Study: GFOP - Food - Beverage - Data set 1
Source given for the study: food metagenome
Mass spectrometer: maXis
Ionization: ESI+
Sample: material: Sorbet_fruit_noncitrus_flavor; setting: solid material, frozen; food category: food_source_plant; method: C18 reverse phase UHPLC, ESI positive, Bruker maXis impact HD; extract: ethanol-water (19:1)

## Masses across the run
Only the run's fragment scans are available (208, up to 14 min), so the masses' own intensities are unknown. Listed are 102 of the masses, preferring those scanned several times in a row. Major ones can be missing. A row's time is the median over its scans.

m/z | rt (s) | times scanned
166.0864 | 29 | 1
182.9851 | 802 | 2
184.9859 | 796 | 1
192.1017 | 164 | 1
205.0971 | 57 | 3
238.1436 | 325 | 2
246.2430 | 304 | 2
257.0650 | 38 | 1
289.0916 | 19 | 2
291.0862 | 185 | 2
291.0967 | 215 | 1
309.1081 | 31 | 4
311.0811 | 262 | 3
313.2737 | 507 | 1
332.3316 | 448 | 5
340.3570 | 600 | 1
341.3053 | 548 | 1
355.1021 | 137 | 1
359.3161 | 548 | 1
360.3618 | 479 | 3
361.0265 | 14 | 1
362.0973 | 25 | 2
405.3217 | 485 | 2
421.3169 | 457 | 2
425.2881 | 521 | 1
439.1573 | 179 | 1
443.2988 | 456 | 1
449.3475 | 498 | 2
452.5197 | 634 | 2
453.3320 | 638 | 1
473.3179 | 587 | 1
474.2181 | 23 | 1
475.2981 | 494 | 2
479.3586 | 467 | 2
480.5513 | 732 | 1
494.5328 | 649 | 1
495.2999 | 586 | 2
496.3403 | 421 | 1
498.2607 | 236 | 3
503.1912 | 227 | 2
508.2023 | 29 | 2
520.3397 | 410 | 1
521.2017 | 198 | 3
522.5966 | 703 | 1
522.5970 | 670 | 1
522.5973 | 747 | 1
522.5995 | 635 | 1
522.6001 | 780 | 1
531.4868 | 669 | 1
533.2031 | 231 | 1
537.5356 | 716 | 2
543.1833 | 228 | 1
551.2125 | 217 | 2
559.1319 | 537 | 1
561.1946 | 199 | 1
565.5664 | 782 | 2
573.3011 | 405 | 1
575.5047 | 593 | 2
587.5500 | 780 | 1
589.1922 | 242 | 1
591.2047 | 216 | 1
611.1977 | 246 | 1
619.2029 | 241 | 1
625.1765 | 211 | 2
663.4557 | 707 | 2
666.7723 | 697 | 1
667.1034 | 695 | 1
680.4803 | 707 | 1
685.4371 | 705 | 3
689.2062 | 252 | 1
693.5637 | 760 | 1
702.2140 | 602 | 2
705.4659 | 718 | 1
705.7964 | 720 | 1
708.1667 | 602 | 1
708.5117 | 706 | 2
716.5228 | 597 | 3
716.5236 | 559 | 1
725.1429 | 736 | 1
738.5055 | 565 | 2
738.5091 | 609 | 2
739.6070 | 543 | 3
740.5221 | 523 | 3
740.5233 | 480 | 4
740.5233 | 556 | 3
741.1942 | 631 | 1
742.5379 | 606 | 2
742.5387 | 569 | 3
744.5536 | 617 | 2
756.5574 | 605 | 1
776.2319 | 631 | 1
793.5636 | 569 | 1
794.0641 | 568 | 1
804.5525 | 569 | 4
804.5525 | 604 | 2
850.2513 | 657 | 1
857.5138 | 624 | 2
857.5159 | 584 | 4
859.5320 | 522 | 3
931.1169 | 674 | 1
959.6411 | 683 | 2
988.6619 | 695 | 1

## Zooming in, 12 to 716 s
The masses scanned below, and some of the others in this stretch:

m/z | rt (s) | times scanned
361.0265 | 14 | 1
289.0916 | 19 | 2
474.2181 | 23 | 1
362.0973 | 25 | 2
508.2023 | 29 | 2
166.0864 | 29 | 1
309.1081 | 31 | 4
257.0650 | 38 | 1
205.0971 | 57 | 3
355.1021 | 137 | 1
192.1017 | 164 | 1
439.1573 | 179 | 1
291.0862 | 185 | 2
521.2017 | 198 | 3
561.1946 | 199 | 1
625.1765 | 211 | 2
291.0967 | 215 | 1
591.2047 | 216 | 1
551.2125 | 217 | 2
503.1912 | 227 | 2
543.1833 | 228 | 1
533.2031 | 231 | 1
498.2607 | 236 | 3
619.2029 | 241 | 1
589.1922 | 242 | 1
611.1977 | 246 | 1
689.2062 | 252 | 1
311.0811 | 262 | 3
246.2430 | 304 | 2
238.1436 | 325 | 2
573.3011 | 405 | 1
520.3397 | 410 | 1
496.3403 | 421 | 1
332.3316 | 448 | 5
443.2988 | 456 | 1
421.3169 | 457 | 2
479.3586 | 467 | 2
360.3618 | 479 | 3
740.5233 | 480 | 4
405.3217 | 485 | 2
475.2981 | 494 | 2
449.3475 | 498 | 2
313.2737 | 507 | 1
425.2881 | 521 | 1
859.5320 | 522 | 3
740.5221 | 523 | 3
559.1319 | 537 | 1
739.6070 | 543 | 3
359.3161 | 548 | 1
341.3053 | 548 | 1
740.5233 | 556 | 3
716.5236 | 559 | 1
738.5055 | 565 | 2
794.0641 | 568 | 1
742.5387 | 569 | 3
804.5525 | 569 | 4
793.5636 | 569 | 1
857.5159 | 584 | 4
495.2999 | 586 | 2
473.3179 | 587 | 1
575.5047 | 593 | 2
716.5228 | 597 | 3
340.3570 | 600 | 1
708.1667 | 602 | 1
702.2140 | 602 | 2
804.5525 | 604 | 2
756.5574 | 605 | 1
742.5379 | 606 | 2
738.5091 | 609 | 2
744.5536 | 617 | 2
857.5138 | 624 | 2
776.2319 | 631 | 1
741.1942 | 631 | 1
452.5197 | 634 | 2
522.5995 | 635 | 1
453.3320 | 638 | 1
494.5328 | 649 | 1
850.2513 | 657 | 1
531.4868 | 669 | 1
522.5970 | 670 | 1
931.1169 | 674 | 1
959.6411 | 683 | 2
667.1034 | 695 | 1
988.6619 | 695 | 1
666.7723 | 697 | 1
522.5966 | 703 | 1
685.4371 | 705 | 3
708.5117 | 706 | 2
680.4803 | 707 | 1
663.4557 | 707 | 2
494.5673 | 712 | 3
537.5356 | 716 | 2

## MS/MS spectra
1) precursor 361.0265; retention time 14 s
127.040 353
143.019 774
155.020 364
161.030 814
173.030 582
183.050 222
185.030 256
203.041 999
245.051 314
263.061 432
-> Reads as inorganic or metal-containing ion. This scan alone may not settle the call. (p = 0.78)

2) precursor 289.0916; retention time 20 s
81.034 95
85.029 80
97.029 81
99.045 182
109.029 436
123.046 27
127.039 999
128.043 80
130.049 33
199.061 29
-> Ion formula C12H17O8+; adduct and structure open. (p = 1.00).
Peak assignments:
- 81.034 = C5H5O+
- 85.029 = C4H5O2+
- 97.029 = C5H5O2+
- 99.045 = C5H7O2+
- 109.029 = C6H5O2+
- 127.039 = C6H7O3+

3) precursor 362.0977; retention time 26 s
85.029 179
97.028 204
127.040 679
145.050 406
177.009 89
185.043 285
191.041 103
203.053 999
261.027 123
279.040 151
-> Fragments with one fitting formula: 127.040 C6H7O3+, 85.029 C4H5O2+. No confident formula. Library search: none.

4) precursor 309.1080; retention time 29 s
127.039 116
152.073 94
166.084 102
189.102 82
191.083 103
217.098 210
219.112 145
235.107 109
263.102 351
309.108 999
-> Likely formula C14H16N2O6 ([M+H]+, ion C14H17N2O6+). (p = 0.96). Class: Carboxylic acids and derivatives.
Structure candidates for C14H16N2O6 [M+H]+, most likely first:
- Indicaxanthin, O=C([O-])C1=CC(=CC=[N+]2CCCC2C(=O)O)CC(C(=O)O)N1 48%
- other 52%
Peak assignments:
- 127.039 = C6H7O3+
- 189.102 = C11H13N2O+
- 217.098 = C12H13N2O2+ (loss of C2H4O4)
- 219.112 = C12H15N2O2+ (loss of C2H2O4)
- 235.107 = C12H15N2O3+ (loss of C2H2O3)
- 263.102 = C13H15N2O4+ (loss of CH2O2)
- 309.108 = C14H17N2O6+ precursor

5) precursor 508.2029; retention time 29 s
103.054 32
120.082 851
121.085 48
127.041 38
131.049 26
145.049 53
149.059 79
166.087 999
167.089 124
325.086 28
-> Ion formula probably C21H34NO13+. Another ion of the same compound would help confirm this. (p = 0.74).
Peak assignments:
- 120.082 = C8H10N+
- 145.049 = C6H9O4+
- 149.059 = C9H9O2+
- 166.087 = C9H12NO2+

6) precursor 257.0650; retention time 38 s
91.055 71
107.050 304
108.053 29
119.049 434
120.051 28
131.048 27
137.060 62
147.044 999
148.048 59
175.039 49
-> Likely Piscidic Acid, O=C(O)C(O)C(O)(Cc1ccc(O)cc1)C(=O)O (C11H12O7, [M+H]+). (p = 0.72).
Structure candidates for C11H12O7 [M+H]+, most likely first:
- Piscidic Acid, O=C(O)C(O)C(O)(Cc1ccc(O)cc1)C(=O)O 72%
- other 28%
Peak assignments:
- 107.050 = C7H7O+ hydroxybenzyl
- 119.049 = C8H7O+
- 137.060 = C8H9O2+
- 147.044 = C9H7O2+
- 175.039 = C10H7O3+

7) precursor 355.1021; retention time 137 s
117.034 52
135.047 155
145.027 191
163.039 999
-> Likely Chlorogenic Acid, O=C(C=Cc1ccc(O)c(O)c1)OC1CC(O)(C(=O)O)CC(O)C1O (C16H18O9, [M+H]+). (p = 0.87). Class: Cinnamic acids and derivatives.
Structure candidates for C16H18O9 [M+H]+, most likely first:
- Chlorogenic Acid, O=C(C=Cc1ccc(O)c(O)c1)OC1CC(O)(C(=O)O)CC(O)C1O 87%
- Cryptochlorogenic acid, O=C(C=Cc1ccc(O)c(O)c1)OC1C(O)CC(O)(C(=O)O)CC1O 4%
- other 9%
Peak assignments:
- 117.034 = C8H5O+
- 163.039 = C9H7O3+ caffeoyl acylium

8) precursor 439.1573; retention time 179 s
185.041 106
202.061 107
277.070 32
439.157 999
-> Ion formula probably C19H28NaO10+. This scan alone may not settle the call.

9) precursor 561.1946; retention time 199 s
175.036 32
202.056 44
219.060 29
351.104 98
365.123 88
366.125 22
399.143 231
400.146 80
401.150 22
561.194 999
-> Likely formula C26H34O12 ([M+Na]+, ion C26H34NaO12+). (p = 0.99). Class: Lignan glycosides.
Structure candidates for C26H34O12 [M+Na]+, most likely first:
- Citrusin A, COc1cc(C=CCO)ccc1OC(CO)C(O)c1ccc(OC2OC(CO)C(O)C(O)C2O)c(OC)c1 45%
- COc1cc(C(O)C(COC2OC(CO)C(O)C(O)C2O)Oc2ccc(C=CCO)cc2OC)ccc1O 4%
- COc1ccc(C=CCO)cc1OC(CO)C(O)c1ccc(OC2OC(CO)C(O)C(O)C2O)c(OC)c1 3%
- other 48%
Peak assignments:
- 175.036 = C8H8NaO3+
- 351.104 = C15H20NaO8+
- 365.123 = C18H21O8+
- 399.143 = C20H24NaO7+
- 561.194 = C26H34NaO12+ precursor

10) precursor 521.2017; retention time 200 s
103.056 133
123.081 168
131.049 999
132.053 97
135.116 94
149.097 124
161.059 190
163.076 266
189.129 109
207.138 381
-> Ion formula C26H33O11+; adduct and structure open. (p = 1.00).
Structure candidates for C26H32O11 [M+H]+, most likely first:
- Dehydrodiconiferyl alcohol 4-O-beta-D-glucopyranoside, COc1cc(C2Oc3c(OC)cc(C=CCO)cc3C2CO)ccc1OC1OC(CO)C(O)C(O)C1O 18%
- other 82%
Peak assignments:
- 123.081 = C8H11O+
- 131.049 = C9H7O+
- 135.116 = C10H15+
- 149.097 = C10H13O+
- 161.059 = C10H9O2+
- 163.076 = C10H11O2+
- 207.138 = C13H19O2+

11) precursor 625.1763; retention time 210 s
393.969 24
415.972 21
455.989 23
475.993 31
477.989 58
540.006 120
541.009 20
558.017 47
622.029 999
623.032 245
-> Ion formula C28H33O16+; adduct and structure open. Much of the strong signal is not assigned to this ion.

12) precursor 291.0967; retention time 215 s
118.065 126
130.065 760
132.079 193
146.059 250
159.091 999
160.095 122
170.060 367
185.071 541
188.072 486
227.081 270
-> Tentatively Malonyltryptophan, O=C(O)CC(=O)NC(Cc1c[nH]c2ccccc12)C(=O)O (C14H14N2O5, [M+H]+). (p = 0.66). Class: Carboxylic acids and derivatives.
Structure candidates for C14H14N2O5 [M+H]+, most likely first:
- Malonyltryptophan, O=C(O)CC(=O)NC(Cc1c[nH]c2ccccc12)C(=O)O 66%
- other 34%
Peak assignments:
- 118.065 = C8H8N+
- 130.065 = C9H8N+
- 159.091 = C10H11N2+
- 170.060 = C11H8NO+
- 185.071 = C11H9N2O+
- 227.081 = C13H11N2O2+ (loss of CH2O2 + H2O)

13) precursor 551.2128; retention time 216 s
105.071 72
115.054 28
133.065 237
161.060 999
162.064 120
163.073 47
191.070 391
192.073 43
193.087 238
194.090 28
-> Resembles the [M+H-H2O]+ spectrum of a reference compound (COc1ccc(C(OC2OC(CO)C(O)C(O)C2O)C(CO)Oc2ccc(C=CCO)cc2OC)cc1O, m/z 521.2017); the precursor differs by +CH2O. Ion formula C27H35O12+.
Peak assignments:
- 115.054 = C9H7+
- 133.065 = C9H9O+
- 161.060 = C10H9O2+
- 191.070 = C11H11O3+
- 193.087 = C11H13O3+

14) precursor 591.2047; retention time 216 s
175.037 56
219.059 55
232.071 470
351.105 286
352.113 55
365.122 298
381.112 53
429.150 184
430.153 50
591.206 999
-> Tentatively Citrusin B, COc1cc(C(O)C(CO)Oc2c(OC)cc(C=CCO)cc2OC)ccc1OC1OC(CO)C(O)C(O)C1O or a related isomer (C27H36O13, [M+Na]+). (p = 0.60).
Peak assignments:
- 175.037 = C8H8NaO3+
- 232.071 = C11H13NaO4+•
- 351.105 = C15H20NaO8+
- 352.113 = C15H21NaO8+•
- 429.150 = C21H26NaO8+
- 591.206 = C27H36NaO13+ precursor

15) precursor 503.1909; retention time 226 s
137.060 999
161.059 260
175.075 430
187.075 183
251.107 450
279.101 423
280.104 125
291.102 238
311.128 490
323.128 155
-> [M+H-H2O]+, C26H32O11, COc1cc(C2Oc3c(OC)cc(C=CCO)cc3C2CO)ccc1OC1OC(CO)C(O)C(O)C1O, Dehydrodiconiferyl alcohol 4-O-beta-D-glucopyranoside [level 2] A positional isomer or stereoisomer could give the same spectrum. Compound class: Phenylpropanoids and polyketides > 2-arylbenzofuran flavonoids.
Peak assignments:
- 137.060 = C8H9O2+
- 161.059 = C10H9O2+
- 175.075 = C11H11O2+
- 187.075 = C12H11O2+
- 251.107 = C17H15O2+
- 279.101 = C18H15O3+
- 291.102 = C19H15O3+
- 311.128 = C19H19O4+
- 323.128 = C20H19O4+

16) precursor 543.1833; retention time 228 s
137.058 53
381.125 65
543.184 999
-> Ion formula C26H32NaO11+; adduct and structure open. This scan alone may not settle the call.

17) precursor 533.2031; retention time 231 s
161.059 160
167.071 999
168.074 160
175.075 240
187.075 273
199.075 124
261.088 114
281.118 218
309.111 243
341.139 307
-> Ion formula C27H33O11+; adduct and structure open. (p = 1.00).
Peak assignments:
- 161.059 = C10H9O2+
- 167.071 = C9H11O3+
- 175.075 = C11H11O2+
- 187.075 = C12H11O2+
- 199.075 = C13H11O2+
- 281.118 = C18H17O3+
- 341.139 = C20H21O5+

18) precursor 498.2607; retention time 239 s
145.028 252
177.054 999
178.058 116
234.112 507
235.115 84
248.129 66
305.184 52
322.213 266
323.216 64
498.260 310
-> C27H35N3O6, seen as [M+H]+. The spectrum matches Di-feruloyl-spermidine, COc1cc(C=CC(=O)NCCCCNCCCNC(=O)C=Cc2ccc(O)c(OC)c2)ccc1O (MSI level 2). Compound class: Benzenoids > Phenols.
Peak assignments:
- 145.028 = C9H5O2+
- 177.054 = C10H9O3+ feruloyl acylium
- 234.112 = C13H16NO3+ from *CCCNC(=O)C=Cc1ccc(O)c(OC)c1
- 322.213 = C17H28N3O3+
- 498.260 = C27H36N3O6+ precursor

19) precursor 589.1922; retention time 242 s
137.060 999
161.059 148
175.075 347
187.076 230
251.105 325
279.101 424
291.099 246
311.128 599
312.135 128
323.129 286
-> Ion formula C29H33O13+; adduct and structure open. (p = 0.99).
Peak assignments:
- 137.060 = C8H9O2+
- 175.075 = C11H11O2+
- 187.076 = C12H11O2+
- 279.101 = C18H15O3+
- 311.128 = C19H19O4+
- 312.135 = C19H20O4+•
- 323.129 = C20H19O4+

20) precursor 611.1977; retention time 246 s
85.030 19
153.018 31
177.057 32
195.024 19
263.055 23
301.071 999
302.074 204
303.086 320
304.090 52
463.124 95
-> [M+H]+ of C28H34O15; probably Hesperidin, COc1ccc(C2CC(=O)c3c(O)cc(OC4OC(COC5OC(C)C(O)C(O)C5O)C(O)C(O)C4O)cc3O2)cc1O or a near isomer. (p = 0.88).
Structure candidates for C28H34O15 [M+H]+, most likely first:
- Hesperidin, COc1ccc(C2CC(=O)c3c(O)cc(OC4OC(COC5OC(C)C(O)C(O)C5O)C(O)C(O)C4O)cc3O2)cc1O 43%
- Neohesperidin, COc1ccc(C2CC(=O)c3c(O)cc(OC4OC(CO)C(O)C(O)C4OC4OC(C)C(O)C(O)C4O)cc3O2)cc1O 11%
- other 46%
Peak assignments:
- 301.071 = C16H13O6+
- 303.086 = C16H15O6+
- 463.124 = C22H23O11+

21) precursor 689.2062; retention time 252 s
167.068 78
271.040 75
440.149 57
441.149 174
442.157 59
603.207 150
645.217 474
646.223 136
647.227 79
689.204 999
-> Likely formula C31H38O16 ([M+Na]+, ion C31H38NaO16+). (p = 0.92).
Peak assignments:
- 167.068 = C7H12NaO3+
- 645.217 = C30H38NaO14+ (loss of CO2)
- 689.204 = C31H38NaO16+ precursor

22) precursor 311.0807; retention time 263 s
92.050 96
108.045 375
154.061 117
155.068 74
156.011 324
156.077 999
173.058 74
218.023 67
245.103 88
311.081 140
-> Likely Sulfadimethoxine, COc1cc(NS(=O)(=O)c2ccc(N)cc2)nc(OC)n1 (C12H14N4O4S, [M+H]+). (p = 0.79). Class: Benzene and substituted derivatives.
Structure candidates for C12H14N4O4S [M+H]+, most likely first:
- Sulfadimethoxine, COc1cc(NS(=O)(=O)c2ccc(N)cc2)nc(OC)n1 79%
- sulphamoprine, COc1cc(OC)nc(NS(=O)(=O)c2ccc(N)cc2)n1 9%
- Sulfadoxine, COc1ncnc(NS(=O)(=O)c2ccc(N)cc2)c1OC 5%
- other 7%
Peak assignments:
- 92.050 = C6H6N+ from *c1ccc(N)cc1
- 108.045 = C6H6NO+
- 154.061 = C6H8N3O2+ from *Nc1cc(OC)nc(OC)n1
- 156.011 = C6H6NO2S+ from *S(=O)(=O)c1ccc(N)cc1
- 156.077 = C6H10N3O2+ from *Nc1cc(OC)nc(OC)n1
- 218.023 = C6H8N3O4S+ from *S(=O)(=O)Nc1cc(OC)nc(OC)n1
- 245.103 = C12H13N4O2+ (loss of H2O2S)
- 311.081 = C12H15N4O4S+ precursor

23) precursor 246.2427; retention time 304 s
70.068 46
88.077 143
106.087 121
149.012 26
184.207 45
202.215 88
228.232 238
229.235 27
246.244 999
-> Ion formula C14H32NO2+; adduct and structure open. This scan alone may not settle the call. (p = 0.98).
Peak assignments:
- 184.207 = C12H26N+ (loss of C2H6O2)
- 228.232 = C14H30NO+ (loss of H2O)
- 246.244 = C14H32NO2+ precursor

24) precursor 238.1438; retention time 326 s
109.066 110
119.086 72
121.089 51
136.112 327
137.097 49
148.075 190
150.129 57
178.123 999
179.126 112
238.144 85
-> Likely formula C13H19NO3 ([M+H]+, ion C13H20NO3+). (p = 0.88).
Peak assignments:
- 109.066 = C7H9O+
- 119.086 = C9H11+
- 136.112 = C9H14N+
- 137.097 = C9H13O+
- 148.075 = C9H10NO+ (loss of C4H10O2)
- 150.129 = C10H16N+ (loss of C3H4O3)
- 178.123 = C11H16NO+ (loss of C2H4O2)
- 238.144 = C13H20NO3+ precursor

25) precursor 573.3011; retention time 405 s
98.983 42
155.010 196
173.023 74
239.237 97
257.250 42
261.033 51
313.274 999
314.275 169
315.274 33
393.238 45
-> Likely the lipid LPI 16:0 (C25H49O12P, [M+H]+). (p = 0.90).
Peak assignments:
- 98.983 = H4O4P+
- 155.010 = C3H8O5P+
- 239.237 = C16H31O+
- 313.274 = C19H37O3+

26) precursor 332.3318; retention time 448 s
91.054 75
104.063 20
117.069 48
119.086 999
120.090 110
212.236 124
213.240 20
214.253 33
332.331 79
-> Ion formula C23H42N+; adduct and structure open. (p = 1.00).
Peak assignments:
- 91.054 = C7H7+
- 117.069 = C9H9+
- 119.086 = C9H11+
- 212.236 = C14H30N+
- 332.331 = C23H42N+ precursor

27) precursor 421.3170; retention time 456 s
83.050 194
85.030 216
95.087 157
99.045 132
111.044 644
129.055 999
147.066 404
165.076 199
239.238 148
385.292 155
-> Likely formula C22H44O7 ([M+H]+, ion C22H45O7+). (p = 0.98). Class: Fatty Acyls.
Structure candidates for C22H44O7 [M+H]+, most likely first:
- 2,3,4,5,6-pentahydroxyhexyl hexadecanoate, CCCCCCCCCCCCCCCC(=O)OCC(O)C(O)C(O)C(O)CO 20%
- CCCCCCCCCCCCCCCC(=O)OC(C(O)CO)C(O)C(O)CO 10%
- CCCCCCCCCCCCCCCC(=O)OC(CO)C(O)C(O)C(O)CO 5%
- other 65%
Peak assignments:
- 99.045 = C5H7O2+
- 111.044 = C6H7O2+
- 129.055 = C6H9O3+
- 147.066 = C6H11O4+
- 165.076 = C6H13O5+
- 239.238 = C16H31O+

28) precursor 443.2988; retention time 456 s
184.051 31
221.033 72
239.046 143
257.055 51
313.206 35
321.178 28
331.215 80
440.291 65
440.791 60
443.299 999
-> Appears at about the same time as scan 27, and together they fit one molecule, C22H44O7, as [M+H]+ there and [M+Na]+ here. The ion is then C22H44NaO7+.

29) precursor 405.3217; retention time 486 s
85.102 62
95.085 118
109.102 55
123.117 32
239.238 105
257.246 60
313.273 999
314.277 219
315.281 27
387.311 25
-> Tentatively [3-(2,3-dihydroxypropoxy)-2-hydroxypropyl] hexadecanoate, CCCCCCCCCCCCCCCC(=O)OCC(O)COCC(O)CO or a related isomer (C22H44O6, [M+H]+). (p = 0.51).
Structure candidates for C22H44O6 [M+H]+, most likely first:
- [3-(2,3-dihydroxypropoxy)-2-hydroxypropyl] hexadecanoate, CCCCCCCCCCCCCCCC(=O)OCC(O)COCC(O)CO 29%
- CCCCCCCCCCCCCCCC(=O)OC(CO)COCC(O)CO (in silico) 3%
- other 68%
Peak assignments:
- 85.102 = C6H13+
- 95.085 = C7H11+
- 109.102 = C8H13+
- 239.238 = C16H31O+
- 313.273 = C19H37O3+ (loss of C3H8O3)

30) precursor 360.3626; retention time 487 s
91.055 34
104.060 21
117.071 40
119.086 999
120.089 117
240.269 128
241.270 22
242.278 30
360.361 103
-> Tentatively (4-ethylphenyl)methyl-dimethyl-tetradecylazanium, CCCCCCCCCCCCCC[N+](C)(C)Cc1ccc(CC)cc1 or a related isomer (C25H46N, [M]+). (p = 0.61).
Peak assignments:
- 119.086 = C9H11+
- 240.269 = C16H34N+
- 360.361 = C25H46N+ precursor

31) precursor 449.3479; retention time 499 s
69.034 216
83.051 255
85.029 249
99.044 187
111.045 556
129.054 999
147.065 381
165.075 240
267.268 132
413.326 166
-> Likely formula C24H48O7 ([M+H]+, ion C24H49O7+). (p = 0.99). Class: Fatty Acyls.
Structure candidates for C24H48O7 [M+H]+, most likely first:
- [(2S,3R,4R,5R)-2,3,4,5,6-pentahydroxyhexyl] octadecanoate, CCCCCCCCCCCCCCCCCC(=O)OCC(O)C(O)C(O)C(O)CO 18%
- CCCCCCCCCCCCCCCCCC(=O)OC(C(O)CO)C(O)C(O)CO 4%
- other 78%
Peak assignments:
- 69.034 = C4H5O+
- 85.029 = C4H5O2+
- 99.044 = C5H7O2+
- 111.045 = C6H7O2+
- 129.054 = C6H9O3+
- 147.065 = C6H11O4+
- 165.075 = C6H13O5+
- 267.268 = C18H35O+
- 413.326 = C24H45O5+ (loss of 2 H2O)

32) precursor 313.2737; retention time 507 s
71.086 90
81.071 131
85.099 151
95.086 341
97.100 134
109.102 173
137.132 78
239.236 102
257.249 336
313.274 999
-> Ion formula C19H37O3+; adduct and structure open. (p = 1.00).
Peak assignments:
- 71.086 = C5H11+
- 81.071 = C6H9+
- 95.086 = C7H11+
- 109.102 = C8H13+
- 137.132 = C10H17+
- 257.249 = C16H33O2+ (loss of C3H4O)
- 313.274 = C19H37O3+ precursor

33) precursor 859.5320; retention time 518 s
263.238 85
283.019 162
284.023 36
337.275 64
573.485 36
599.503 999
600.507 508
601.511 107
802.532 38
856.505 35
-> A weak lead: PI 36:4, C45H79O13P, [M+H]+. (p = 0.52).
Peak assignments:
- 263.238 = C18H31O+
- 337.275 = C21H37O3+
- 599.503 = C39H67O4+

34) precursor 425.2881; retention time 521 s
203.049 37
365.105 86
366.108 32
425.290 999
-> Ion formula probably C22H42NaO6+. Another ion of the same compound would help confirm this.

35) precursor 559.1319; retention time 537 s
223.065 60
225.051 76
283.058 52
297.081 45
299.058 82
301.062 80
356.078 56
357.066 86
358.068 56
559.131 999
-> Reads as siloxane background ion. This scan alone may not settle the call. (p = 0.93)

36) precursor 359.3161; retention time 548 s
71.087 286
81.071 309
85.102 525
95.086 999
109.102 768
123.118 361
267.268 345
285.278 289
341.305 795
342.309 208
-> Tentative: MG 18:0 (C21H42O4, [M+H]+). Branching and the place of the chain on the backbone are not determined. Belongs to monoacylglycerol.
Peak assignments:
- 85.102 = C6H13+
- 95.086 = C7H11+
- 109.102 = C8H13+
- 123.118 = C9H15+
- 267.268 = C18H35O+ (loss of C3H8O3)
- 285.278 = C18H37O2+ (loss of C3H6O2)
- 341.305 = C21H41O3+ (loss of H2O)

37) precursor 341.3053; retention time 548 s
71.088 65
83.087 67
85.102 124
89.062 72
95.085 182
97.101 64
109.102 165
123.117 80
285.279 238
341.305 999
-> Elutes with scan 36, and together they fit one molecule, C21H42O4, as [M+H]+ there and [M+H-H2O]+ here. Likely the lipid MG 18:0 (C21H42O4, [M+H-H2O]+). (p = 0.72).
Peak assignments:
- 85.102 = C6H13+
- 95.085 = C7H11+
- 97.101 = C7H13+
- 109.102 = C8H13+
- 123.117 = C9H15+
- 285.279 = C18H37O2+ (loss of C3H4O)
- 341.305 = C21H41O3+ precursor

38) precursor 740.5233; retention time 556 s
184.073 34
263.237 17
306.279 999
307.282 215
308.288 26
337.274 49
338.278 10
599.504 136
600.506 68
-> Likely formula C41H74NO8P ([M+H]+, ion C41H75NO8P+). (p = 1.00). Class: Glycerophospholipids.
Peak assignments:
- 306.279 = C20H36NO+
- 337.274 = C21H37O3+
- 599.504 = C39H67O4+

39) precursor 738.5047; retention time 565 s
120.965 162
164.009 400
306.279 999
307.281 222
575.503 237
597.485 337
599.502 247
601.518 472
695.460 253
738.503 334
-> Likely formula C39H74NO8P ([M+Na]+, ion C39H74NNaO8P+). (p = 0.80). Class: Glycerophospholipids.
Peak assignments:
- 164.009 = C2H8NNaO4P+
- 306.279 = C20H36NO+
- 597.485 = C37H66NaO4+
- 599.502 = C37H68NaO4+
- 601.518 = C37H70NaO4+
- 695.460 = C37H69NaO8P+ (loss of C2H5N)
- 738.503 = C39H74NNaO8P+ precursor

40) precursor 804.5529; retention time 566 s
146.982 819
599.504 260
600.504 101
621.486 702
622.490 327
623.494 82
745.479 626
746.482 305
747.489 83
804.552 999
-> Likely formula C44H80NO8P ([M+Na]+, ion C44H80NNaO8P+). (p = 0.81). Class: Glycerophospholipids.
Peak assignments:
- 146.982 = C2H5NaO4P+
- 745.479 = C41H71NaO8P+ (loss of C3H9N)
- 804.552 = C44H80NNaO8P+ precursor

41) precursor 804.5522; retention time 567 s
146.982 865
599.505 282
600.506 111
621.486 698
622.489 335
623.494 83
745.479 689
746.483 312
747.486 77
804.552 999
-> Likely formula C44H80NO8P ([M+Na]+, ion C44H80NNaO8P+). (p = 0.82).
Peak assignments:
- 146.982 = C2H5NaO4P+
- 599.505 = C39H67O4+
- 745.479 = C41H71NaO8P+ (loss of C3H9N)
- 804.552 = C44H80NNaO8P+ precursor

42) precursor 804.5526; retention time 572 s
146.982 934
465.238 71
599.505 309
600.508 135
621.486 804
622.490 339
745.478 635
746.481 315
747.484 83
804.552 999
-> Likely formula C44H80NO8P ([M+Na]+, ion C44H80NNaO8P+). (p = 0.81). Class: Glycerophospholipids.
Peak assignments:
- 146.982 = C2H5NaO4P+
- 465.238 = C23H39NaO6P+
- 599.505 = C39H67O4+
- 745.478 = C41H71NaO8P+ (loss of C3H9N)
- 804.552 = C44H80NNaO8P+ precursor

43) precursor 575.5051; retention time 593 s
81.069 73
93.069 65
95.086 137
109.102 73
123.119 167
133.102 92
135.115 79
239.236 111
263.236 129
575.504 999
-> Ion formula probably C37H67O4+. (p = 0.56).
Peak assignments:
- 81.069 = C6H9+
- 93.069 = C7H9+
- 95.086 = C7H11+
- 109.102 = C8H13+
- 133.102 = C10H13+
- 239.236 = C16H31O+
- 263.236 = C18H31O+
- 575.504 = C37H67O4+ precursor

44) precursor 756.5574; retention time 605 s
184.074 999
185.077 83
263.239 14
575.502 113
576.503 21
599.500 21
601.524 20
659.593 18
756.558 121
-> phosphatidylcholine; PC 34:3; C42H78NO8P; [M+H]+. Sum composition; the individual chains are not resolved.
Peak assignments:
- 184.074 = C5H15NO4P+
- 575.502 = C37H67O4+
- 756.558 = C42H79NO8P+ precursor

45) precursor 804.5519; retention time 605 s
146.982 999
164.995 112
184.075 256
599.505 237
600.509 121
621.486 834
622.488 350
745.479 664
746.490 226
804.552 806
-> A weak lead: PC 36:4, C44H80NO8P, [M+Na]+. (p = 0.51).
Peak assignments:
- 146.982 = C2H5NaO4P+
- 599.505 = C39H67O4+
- 745.479 = C41H71NaO8P+ (loss of C3H9N)
- 804.552 = C44H80NNaO8P+ precursor

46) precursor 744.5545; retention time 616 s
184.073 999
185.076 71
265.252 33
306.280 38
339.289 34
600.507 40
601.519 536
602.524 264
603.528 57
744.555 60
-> Ion formula C41H79NO8P+; adduct and structure open. (p = 0.99).
Peak assignments:
- 184.073 = C5H15NO4P+
- 601.519 = C39H69O4+
- 744.555 = C41H79NO8P+ precursor

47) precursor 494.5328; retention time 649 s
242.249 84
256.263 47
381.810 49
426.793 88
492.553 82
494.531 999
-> Reads as inorganic or metal-containing ion. (p = 0.65)

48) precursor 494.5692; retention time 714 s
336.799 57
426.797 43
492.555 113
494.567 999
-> Reads as inorganic or metal-containing ion. (p = 0.80)

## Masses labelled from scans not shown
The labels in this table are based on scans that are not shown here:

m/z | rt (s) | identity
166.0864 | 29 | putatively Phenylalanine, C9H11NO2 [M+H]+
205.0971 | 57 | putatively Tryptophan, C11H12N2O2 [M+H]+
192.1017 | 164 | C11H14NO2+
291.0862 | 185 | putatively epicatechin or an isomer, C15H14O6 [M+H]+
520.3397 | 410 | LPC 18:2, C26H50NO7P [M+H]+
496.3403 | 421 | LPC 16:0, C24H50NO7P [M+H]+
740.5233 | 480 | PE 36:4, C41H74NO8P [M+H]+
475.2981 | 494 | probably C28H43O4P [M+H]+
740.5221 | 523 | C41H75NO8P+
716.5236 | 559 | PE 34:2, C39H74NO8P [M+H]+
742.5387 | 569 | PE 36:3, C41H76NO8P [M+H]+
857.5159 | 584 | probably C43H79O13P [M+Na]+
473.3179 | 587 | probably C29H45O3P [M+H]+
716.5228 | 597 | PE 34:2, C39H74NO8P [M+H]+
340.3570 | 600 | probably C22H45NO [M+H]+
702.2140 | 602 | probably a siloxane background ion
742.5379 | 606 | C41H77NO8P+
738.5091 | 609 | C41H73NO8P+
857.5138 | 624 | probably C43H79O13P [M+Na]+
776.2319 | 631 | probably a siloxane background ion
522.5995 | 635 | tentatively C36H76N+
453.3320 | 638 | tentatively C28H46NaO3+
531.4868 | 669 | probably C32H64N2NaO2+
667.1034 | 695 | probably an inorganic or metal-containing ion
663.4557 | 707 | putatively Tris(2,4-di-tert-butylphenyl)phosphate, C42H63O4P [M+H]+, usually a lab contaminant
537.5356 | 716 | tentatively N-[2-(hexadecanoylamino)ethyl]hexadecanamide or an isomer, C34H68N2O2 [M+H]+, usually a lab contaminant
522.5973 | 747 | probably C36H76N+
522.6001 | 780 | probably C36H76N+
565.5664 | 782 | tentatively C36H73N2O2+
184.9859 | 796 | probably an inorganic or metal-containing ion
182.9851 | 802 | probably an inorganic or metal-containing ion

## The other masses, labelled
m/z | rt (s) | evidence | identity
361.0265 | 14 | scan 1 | probably an inorganic or metal-containing ion
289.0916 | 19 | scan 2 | C12H17O8+
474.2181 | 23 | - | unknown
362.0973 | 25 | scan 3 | unknown
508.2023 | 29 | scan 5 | tentatively C21H34NO13+
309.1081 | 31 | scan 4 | probably C14H16N2O6 [M+H]+
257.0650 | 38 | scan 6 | likely Piscidic Acid, C11H12O7 [M+H]+
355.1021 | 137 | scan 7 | likely Chlorogenic Acid, C16H18O9 [M+H]+
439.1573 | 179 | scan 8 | tentatively C19H28NaO10+
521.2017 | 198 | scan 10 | C26H33O11+
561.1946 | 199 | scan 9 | probably C26H34O12 [M+Na]+
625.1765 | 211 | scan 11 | probably C28H33O16+ (the spectrum may be mixed)
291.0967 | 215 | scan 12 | tentatively Malonyltryptophan, C14H14N2O5 [M+H]+
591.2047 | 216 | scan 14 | tentatively Citrusin B or an isomer, C27H36O13 [M+Na]+
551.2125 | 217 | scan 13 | C27H35O12+
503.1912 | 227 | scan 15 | putatively Dehydrodiconiferyl alcohol 4-O-beta-D-glucopyranoside or an isomer, C26H32O11 [M+H-H2O]+
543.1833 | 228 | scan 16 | probably C26H32NaO11+
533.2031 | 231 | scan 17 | C27H33O11+
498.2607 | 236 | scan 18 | putatively Di-feruloyl-spermidine, C27H35N3O6 [M+H]+
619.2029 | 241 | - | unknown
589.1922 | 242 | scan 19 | C29H33O13+
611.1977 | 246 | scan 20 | likely Hesperidin or an isomer, C28H34O15 [M+H]+
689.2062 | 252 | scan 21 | probably C31H38O16 [M+Na]+
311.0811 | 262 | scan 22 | likely Sulfadimethoxine, C12H14N4O4S [M+H]+, often an added standard
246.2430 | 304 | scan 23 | probably C14H32NO2+
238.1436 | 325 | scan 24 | probably C13H19NO3 [M+H]+
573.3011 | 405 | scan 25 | likely LPI 16:0, C25H49O12P [M+H]+
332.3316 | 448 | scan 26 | C23H42N+
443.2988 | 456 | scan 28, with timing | probably [M+Na]+ of the molecule that gives 421.3169 (C22H44O7)
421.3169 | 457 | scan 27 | probably C22H44O7 [M+H]+
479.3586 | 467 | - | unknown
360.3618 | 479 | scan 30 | tentatively (4-ethylphenyl)methyl-dimethyl-tetradecylazanium or an isomer, C25H46N [M]+, usually a lab contaminant
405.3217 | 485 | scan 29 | tentatively [3-(2,3-dihydroxypropoxy)-2-hydroxypropyl] hexadecanoate or an isomer, C22H44O6 [M+H]+, usually a lab contaminant
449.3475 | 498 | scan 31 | probably C24H48O7 [M+H]+
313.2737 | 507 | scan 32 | C19H37O3+
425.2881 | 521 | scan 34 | tentatively C22H42NaO6+
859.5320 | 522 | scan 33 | tentatively PI 36:4, C45H79O13P [M+H]+
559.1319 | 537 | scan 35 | probably a siloxane background ion
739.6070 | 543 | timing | probably [2M+Na]+ of the molecule that gives 341.3053 (likely MG 18:0)
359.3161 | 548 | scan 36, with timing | probably [M+H]+ of the molecule that gives 341.3053 (likely MG 18:0)
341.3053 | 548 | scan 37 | likely MG 18:0, C21H42O4 [M+H-H2O]+
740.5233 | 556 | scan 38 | probably C41H74NO8P [M+H]+
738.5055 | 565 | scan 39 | probably C39H74NO8P [M+Na]+
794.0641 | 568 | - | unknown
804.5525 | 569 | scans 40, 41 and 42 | probably C44H80NO8P [M+Na]+
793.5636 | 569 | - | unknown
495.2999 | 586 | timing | probably [M+Na]+ of the molecule that gives 473.3179 (C29H45O3P)
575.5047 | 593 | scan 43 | tentatively C37H67O4+
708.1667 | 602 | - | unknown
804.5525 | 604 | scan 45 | tentatively PC 36:4, C44H80NO8P [M+Na]+
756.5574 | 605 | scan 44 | PC 34:3, C42H78NO8P [M+H]+
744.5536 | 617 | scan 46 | C41H79NO8P+
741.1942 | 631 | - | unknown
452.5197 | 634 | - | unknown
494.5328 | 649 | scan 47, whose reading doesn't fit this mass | unknown
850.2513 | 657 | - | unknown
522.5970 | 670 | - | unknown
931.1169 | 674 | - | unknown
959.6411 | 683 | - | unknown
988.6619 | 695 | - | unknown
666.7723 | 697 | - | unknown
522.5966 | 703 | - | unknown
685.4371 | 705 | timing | probably [M+Na]+ of the molecule that gives 663.4557 (putatively Tris(2,4-di-tert-butylphenyl)phosphate), usually a lab contaminant
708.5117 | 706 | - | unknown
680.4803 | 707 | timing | probably [M+NH4]+ of the molecule that gives 663.4557 (putatively Tris(2,4-di-tert-butylphenyl)phosphate), usually a lab contaminant
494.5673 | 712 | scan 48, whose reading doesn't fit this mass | unknown
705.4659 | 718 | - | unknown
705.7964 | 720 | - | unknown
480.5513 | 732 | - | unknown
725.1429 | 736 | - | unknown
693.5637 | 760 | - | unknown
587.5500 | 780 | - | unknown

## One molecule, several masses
- At 457 s, 2 masses probably come from one molecule, C22H44O7: 421.3169 [M+H]+ and 443.2988 [M+Na]+.
- At 548 s, 3 masses probably come from one molecule, likely MG 18:0 (C21H42O4): 341.3053 [M+H-H2O]+, 359.3161 [M+H]+ and 739.6070 [2M+Na]+.
- At 587 s, 2 masses probably come from one molecule, C29H45O3P: 473.3179 [M+H]+ and 495.2999 [M+Na]+.
- At 707 s, 3 masses probably come from one molecule, putatively Tris(2,4-di-tert-butylphenyl)phosphate (C42H63O4P), usually a lab contaminant: 663.4557 [M+H]+, 685.4371 [M+Na]+ and 680.4803 [M+NH4]+.